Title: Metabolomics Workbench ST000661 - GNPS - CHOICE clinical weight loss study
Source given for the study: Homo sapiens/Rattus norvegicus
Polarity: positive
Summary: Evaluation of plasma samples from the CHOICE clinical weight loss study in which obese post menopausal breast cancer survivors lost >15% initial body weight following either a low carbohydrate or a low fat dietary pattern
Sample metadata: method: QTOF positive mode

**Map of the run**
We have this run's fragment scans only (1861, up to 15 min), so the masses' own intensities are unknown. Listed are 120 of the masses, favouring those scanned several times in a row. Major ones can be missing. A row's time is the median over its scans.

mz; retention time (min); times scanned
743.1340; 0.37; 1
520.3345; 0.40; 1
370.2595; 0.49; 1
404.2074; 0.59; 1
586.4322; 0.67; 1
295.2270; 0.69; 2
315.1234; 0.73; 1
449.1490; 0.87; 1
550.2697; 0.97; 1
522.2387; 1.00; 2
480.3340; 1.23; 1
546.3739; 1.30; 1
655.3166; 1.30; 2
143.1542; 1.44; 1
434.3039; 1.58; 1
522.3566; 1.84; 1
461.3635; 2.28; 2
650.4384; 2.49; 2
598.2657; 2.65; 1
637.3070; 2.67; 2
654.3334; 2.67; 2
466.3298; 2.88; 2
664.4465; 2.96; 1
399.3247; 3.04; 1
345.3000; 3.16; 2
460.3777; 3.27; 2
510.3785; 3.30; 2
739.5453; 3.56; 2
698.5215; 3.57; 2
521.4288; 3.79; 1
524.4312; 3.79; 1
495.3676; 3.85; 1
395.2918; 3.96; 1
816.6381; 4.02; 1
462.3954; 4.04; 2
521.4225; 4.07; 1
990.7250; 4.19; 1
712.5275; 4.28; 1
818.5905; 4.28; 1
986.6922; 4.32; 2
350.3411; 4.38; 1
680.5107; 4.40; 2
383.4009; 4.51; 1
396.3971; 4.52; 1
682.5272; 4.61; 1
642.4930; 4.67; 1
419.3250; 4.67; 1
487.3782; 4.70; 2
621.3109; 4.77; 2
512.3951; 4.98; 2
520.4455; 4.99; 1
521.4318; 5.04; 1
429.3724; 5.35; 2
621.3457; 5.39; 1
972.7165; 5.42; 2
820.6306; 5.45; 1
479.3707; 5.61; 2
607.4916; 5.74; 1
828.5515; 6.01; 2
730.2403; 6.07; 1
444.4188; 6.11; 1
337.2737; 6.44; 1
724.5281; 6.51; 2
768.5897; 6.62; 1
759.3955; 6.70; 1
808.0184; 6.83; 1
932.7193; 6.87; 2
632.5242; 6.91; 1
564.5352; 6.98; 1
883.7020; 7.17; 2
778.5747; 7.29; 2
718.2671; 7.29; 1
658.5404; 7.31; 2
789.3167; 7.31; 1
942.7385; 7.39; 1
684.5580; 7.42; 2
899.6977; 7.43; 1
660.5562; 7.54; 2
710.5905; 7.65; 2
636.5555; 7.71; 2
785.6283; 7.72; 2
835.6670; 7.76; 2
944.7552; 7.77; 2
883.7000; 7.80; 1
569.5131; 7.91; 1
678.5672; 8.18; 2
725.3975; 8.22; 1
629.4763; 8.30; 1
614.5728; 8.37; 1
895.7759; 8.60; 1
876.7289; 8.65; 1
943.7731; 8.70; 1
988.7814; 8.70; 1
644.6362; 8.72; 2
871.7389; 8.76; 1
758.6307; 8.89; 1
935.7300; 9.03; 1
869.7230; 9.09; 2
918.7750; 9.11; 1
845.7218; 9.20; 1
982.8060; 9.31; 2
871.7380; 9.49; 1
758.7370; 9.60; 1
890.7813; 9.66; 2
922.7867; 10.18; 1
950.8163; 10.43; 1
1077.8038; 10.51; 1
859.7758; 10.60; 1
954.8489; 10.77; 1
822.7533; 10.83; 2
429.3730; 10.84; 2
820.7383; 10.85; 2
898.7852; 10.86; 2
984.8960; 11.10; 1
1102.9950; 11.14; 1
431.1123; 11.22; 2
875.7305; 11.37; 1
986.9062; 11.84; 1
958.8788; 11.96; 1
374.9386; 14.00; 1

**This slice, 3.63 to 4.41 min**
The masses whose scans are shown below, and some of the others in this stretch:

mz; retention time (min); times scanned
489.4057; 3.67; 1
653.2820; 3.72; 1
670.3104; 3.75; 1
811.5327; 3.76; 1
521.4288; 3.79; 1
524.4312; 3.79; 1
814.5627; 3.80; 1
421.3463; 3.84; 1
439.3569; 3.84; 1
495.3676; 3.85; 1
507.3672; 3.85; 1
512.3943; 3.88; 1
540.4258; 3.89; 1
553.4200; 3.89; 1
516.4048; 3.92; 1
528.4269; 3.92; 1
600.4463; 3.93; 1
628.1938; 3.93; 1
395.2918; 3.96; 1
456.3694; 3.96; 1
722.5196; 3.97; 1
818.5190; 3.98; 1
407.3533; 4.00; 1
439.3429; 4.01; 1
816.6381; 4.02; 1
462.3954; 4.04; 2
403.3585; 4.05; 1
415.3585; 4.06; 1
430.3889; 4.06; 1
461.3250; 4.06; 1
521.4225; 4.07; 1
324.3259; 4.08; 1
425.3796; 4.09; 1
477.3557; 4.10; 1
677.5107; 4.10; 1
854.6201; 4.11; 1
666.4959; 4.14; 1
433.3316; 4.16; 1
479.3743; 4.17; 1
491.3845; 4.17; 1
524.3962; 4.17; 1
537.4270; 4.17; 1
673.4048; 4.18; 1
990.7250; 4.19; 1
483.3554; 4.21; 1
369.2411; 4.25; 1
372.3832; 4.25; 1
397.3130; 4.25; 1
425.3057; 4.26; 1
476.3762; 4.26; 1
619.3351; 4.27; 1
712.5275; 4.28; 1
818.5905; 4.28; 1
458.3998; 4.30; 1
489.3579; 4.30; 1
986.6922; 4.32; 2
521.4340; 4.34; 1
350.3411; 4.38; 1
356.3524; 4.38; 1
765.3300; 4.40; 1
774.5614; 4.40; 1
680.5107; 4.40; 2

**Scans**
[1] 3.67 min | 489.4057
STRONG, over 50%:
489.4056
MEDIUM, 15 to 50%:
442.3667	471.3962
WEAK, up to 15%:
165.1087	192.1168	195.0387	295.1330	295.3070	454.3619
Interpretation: Best ion formula, uncertain: C30H53N2O3+.

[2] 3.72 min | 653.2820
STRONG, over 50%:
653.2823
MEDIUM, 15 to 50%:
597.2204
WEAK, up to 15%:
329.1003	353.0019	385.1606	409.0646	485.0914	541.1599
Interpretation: Neutral losses: C4H8 to 597.2204. Formula candidates: C33H49O9S2+ 0.13.

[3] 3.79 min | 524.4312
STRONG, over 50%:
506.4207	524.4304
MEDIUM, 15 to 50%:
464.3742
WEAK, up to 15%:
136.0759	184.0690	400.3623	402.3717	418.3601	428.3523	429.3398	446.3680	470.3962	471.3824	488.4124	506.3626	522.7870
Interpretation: Best ion formula, uncertain: C31H58NO5+. (p = 0.73).
Peak assignments:
  136.0759 C8H10NO+
  402.3717 C27H48NO+ (loss of C4H10O4)
  428.3523 C28H46NO2+
  464.3742 C28H50NO4+ (loss of C3H8O)
  488.4124 C31H54NO3+ (loss of 2 H2O)
  506.4207 C31H56NO4+ (loss of H2O)
  524.4304 C31H58NO5+ (precursor)

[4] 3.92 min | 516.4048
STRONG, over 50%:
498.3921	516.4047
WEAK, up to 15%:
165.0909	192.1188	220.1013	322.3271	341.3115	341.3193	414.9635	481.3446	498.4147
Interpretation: Formula candidates: C32H54NO4+ 0.91. If right, neutral C32H53NO4, [M+H]+. If C32H54NO4+: assigned ions: 498.3921 C32H52NO3+, 341.3193 C25H41+, 165.0909 C10H13O2+.

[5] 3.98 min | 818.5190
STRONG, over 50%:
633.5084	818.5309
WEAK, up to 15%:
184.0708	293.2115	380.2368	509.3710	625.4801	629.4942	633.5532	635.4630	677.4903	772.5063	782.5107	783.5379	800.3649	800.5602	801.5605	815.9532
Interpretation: Best ion formula, uncertain: C42H77NO12P+. (p = 0.76). Likely class: Glycerophospholipids.
Peak assignments:
  293.2115 C18H29O3+
  633.5084 C39H69O6+ (loss of C3H8NO6P)

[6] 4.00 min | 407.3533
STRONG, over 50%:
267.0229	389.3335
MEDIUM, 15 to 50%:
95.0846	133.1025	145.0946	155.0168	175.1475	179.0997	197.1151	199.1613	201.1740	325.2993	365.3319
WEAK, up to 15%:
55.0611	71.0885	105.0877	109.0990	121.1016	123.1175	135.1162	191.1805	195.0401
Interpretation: Small ions: 135.1162 C10H15+, 123.1175 C9H15+, 121.1016 C9H13+.

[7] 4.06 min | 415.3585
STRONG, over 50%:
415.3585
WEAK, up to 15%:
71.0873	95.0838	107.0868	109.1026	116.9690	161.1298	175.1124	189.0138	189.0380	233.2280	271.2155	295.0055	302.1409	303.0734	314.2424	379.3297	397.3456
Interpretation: Best ion formula, uncertain: C28H47O2+.

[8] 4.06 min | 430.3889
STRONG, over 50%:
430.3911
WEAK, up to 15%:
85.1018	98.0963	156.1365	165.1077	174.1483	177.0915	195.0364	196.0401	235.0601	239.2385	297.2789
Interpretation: Likely formula C25H51NO4 ([M+H]+, ion C25H52NO4+). (p = 0.95). Likely class: Fatty Acyls.
Peak assignments:
  85.1018 C6H13+
  98.0963 C6H12N+
  174.1483 C9H20NO2+
  239.2385 C16H31O+ (loss of C9H21NO3)
  297.2789 C19H37O2+ (loss of C6H15NO2)
  430.3911 C25H52NO4+ (precursor)
Ranked candidates for C25H51NO4 [M+H]+:
  CCCCCCCCCCCCCCCC(=O)OC(C)CN(CC(C)O)CC(C)O (in silico) (0.17)
  none of these (0.83)

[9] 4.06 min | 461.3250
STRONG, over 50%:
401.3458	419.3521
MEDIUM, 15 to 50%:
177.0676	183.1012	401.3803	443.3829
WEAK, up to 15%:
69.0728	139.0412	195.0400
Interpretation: Best ion formula, uncertain: C26H46NaO5+. This ion alone may not settle the call.

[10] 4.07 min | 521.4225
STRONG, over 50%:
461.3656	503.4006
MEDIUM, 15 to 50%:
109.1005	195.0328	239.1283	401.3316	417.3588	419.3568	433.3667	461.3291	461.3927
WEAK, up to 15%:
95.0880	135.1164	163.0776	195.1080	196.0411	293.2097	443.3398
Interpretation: Small ions: 135.1164 C10H15+, 109.1005 C8H13+.

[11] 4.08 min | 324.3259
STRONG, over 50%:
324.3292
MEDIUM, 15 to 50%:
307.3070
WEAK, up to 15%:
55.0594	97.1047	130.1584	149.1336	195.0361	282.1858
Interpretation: Small ions: 130.1584 C8H20N+.

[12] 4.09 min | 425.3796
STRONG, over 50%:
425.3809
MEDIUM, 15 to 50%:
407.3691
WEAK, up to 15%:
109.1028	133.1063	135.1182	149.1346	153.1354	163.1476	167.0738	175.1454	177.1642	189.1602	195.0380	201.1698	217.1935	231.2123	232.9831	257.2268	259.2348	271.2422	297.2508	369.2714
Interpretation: Composition C30H49O+; not identified further.

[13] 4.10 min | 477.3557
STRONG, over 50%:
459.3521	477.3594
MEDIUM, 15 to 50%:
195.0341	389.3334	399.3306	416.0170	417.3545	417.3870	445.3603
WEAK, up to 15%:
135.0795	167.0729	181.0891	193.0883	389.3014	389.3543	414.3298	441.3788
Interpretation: Best ion formula, uncertain: C29H49O5+. A better scan would help confirm this.

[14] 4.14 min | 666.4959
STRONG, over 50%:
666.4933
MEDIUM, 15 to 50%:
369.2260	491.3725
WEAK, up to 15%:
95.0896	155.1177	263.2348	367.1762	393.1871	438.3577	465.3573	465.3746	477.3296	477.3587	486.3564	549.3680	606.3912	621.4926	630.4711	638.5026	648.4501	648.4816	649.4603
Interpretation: Formula candidates: C38H68NO8+ 0.88. If right, neutral C38H67NO8, [M+H]+. If C38H68NO8+: fragment formulas: 648.4816 C38H66NO7+, 638.5026 C37H68NO7+, 630.4711 C38H64NO6+, 491.3725 C30H51O5+, 477.3587 C29H49O5+, 465.3573 C28H49O5+, 438.3577 C26H48NO4+, 369.2260 C20H33O6+, 367.1762 C19H27O7+.

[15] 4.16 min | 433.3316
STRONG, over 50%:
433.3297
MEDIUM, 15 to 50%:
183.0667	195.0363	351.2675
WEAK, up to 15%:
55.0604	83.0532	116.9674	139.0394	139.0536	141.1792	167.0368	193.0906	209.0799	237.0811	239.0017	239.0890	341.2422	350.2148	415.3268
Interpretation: Best ion formula, uncertain: C27H45O4+.

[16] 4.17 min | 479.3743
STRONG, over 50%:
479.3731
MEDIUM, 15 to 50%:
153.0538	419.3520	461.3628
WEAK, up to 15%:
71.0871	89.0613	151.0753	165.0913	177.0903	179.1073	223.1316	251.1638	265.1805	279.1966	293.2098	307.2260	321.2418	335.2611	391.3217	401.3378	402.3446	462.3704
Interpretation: Likely formula C29H50O5 ([M+H]+, ion C29H51O5+). (p = 0.82).
Peak assignments:
  151.0753 C9H11O2+
  165.0913 C10H13O2+
  177.0903 C11H13O2+
  179.1073 C11H15O2+
  251.1638 C15H23O3+
  265.1805 C16H25O3+
  279.1966 C17H27O3+
  307.2260 C19H31O3+ (loss of C10H20O2)
  321.2418 C20H33O3+ (loss of C9H18O2)
  391.3217 C25H43O3+ (loss of C4H8O2)
  419.3520 C27H47O3+ (loss of C2H4O2)
  461.3628 C29H49O4+ (loss of H2O)
  462.3704 C29H50O4+•
  479.3731 C29H51O5+ (precursor)

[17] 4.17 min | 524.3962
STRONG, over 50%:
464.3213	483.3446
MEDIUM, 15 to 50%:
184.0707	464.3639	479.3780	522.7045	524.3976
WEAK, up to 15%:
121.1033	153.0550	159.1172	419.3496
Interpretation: Small ions: 159.1172 C12H15+, 153.0550 C8H9O3+.

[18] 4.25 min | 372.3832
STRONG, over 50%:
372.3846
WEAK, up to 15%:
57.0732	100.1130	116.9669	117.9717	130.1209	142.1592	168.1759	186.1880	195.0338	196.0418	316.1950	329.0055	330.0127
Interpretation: Small ions: 168.1759 C11H22N+, 142.1592 C9H20N+, 100.1130 C6H14N+.

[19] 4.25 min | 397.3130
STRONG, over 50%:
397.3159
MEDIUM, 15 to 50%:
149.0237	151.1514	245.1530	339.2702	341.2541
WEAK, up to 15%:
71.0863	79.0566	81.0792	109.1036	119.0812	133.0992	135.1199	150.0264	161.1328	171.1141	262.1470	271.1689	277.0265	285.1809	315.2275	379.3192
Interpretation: Small ions: 161.1328 C12H17+, 119.0812 C4H11N2O2+, 71.0863 C5H11+.

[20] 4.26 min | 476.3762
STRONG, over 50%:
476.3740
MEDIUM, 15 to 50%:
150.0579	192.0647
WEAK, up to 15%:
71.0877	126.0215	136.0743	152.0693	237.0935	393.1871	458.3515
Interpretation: Formula candidates: C26H54NO4S+ 0.47.

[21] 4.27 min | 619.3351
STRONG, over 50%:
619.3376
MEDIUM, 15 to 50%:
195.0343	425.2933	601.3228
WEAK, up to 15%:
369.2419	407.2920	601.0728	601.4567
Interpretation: Formula C37H44F2N2O4 ([M+H]+), rings plus double bonds: 16. No structure assigned.
Peak assignments:
  407.2920 C23H39N2O4+
  601.3228 C37H43F2N2O3+ (loss of H2O)
  619.3376 C37H45F2N2O4+ (precursor)

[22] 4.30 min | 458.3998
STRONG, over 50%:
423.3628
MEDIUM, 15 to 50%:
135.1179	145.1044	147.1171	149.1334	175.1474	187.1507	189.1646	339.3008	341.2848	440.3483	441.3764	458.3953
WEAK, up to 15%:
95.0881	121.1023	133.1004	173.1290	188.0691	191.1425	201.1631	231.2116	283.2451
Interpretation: Likely formula C30H48O2 ([M+NH4]+, ion C30H52NO2+). (p = 0.92).
Peak assignments:
  121.1023 C9H13+
  135.1179 C10H15+
  147.1171 C11H15+
  149.1334 C11H17+
  175.1474 C13H19+
  189.1646 C14H21+
  191.1425 C13H19O+
  201.1631 C15H21+
  231.2116 C17H27+
  341.2848 C24H37O+ (loss of C6H15NO)
  423.3628 C30H47O+ (loss of H2O + NH3)
  458.3953 C30H52NO2+ (precursor)

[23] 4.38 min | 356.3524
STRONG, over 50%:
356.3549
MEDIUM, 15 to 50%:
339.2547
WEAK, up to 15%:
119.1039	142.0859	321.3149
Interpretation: Composition C22H46NO2+; not identified further.

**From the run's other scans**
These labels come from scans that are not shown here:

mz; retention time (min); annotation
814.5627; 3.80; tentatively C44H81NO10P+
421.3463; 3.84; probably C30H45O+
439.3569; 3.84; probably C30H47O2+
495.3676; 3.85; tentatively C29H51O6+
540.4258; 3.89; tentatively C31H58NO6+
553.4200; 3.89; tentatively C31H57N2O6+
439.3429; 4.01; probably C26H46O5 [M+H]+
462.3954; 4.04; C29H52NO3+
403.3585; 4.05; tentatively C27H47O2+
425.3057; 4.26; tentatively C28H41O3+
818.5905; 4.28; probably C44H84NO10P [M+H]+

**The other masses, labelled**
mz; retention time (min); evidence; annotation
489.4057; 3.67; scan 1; tentatively C30H53N2O3+
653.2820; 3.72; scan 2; not assigned
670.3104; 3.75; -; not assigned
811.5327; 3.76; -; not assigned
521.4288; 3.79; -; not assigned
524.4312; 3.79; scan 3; tentatively C31H58NO5+
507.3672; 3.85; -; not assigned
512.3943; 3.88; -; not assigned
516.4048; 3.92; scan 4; not assigned
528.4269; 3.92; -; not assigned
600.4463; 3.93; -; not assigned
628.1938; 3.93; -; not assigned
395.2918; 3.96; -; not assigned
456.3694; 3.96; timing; probably [M+NH4]+ of the molecule that gives 439.3429 (C26H46O5)
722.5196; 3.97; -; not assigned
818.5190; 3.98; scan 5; tentatively C42H77NO12P+
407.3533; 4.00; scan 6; not assigned
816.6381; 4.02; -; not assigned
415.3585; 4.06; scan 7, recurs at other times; tentatively C28H47O2+ (perhaps background, or a peak's tail)
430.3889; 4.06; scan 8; probably C25H51NO4 [M+H]+
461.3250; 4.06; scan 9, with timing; probably [M+Na]+ of the molecule that gives 439.3429 (C26H46O5)
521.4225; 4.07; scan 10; not assigned
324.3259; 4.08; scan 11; not assigned
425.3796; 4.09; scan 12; probably C30H49O+
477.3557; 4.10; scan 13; tentatively C29H49O5+
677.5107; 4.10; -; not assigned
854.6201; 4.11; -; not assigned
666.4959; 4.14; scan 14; not assigned
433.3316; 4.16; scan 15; tentatively C27H45O4+
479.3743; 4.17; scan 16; probably C29H50O5 [M+H]+
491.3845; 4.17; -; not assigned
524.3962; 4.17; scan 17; not assigned
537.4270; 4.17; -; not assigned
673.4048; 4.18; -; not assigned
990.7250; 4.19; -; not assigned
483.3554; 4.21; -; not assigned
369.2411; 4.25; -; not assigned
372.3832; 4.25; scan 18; not assigned
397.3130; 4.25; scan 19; not assigned
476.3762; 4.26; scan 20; not assigned
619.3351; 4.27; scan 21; probably C37H44F2N2O4 [M+H]+
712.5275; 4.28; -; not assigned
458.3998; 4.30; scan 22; probably C30H48O2 [M+NH4]+
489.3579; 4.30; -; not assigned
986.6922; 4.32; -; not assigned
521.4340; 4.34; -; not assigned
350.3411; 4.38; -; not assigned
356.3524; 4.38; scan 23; probably C22H46NO2+
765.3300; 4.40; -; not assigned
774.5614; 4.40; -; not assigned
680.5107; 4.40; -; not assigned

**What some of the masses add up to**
- At 4.01 min, 3 masses probably come from one molecule, C26H46O5: 439.3429 [M+H]+, 461.3250 [M+Na]+ and 456.3694 [M+NH4]+.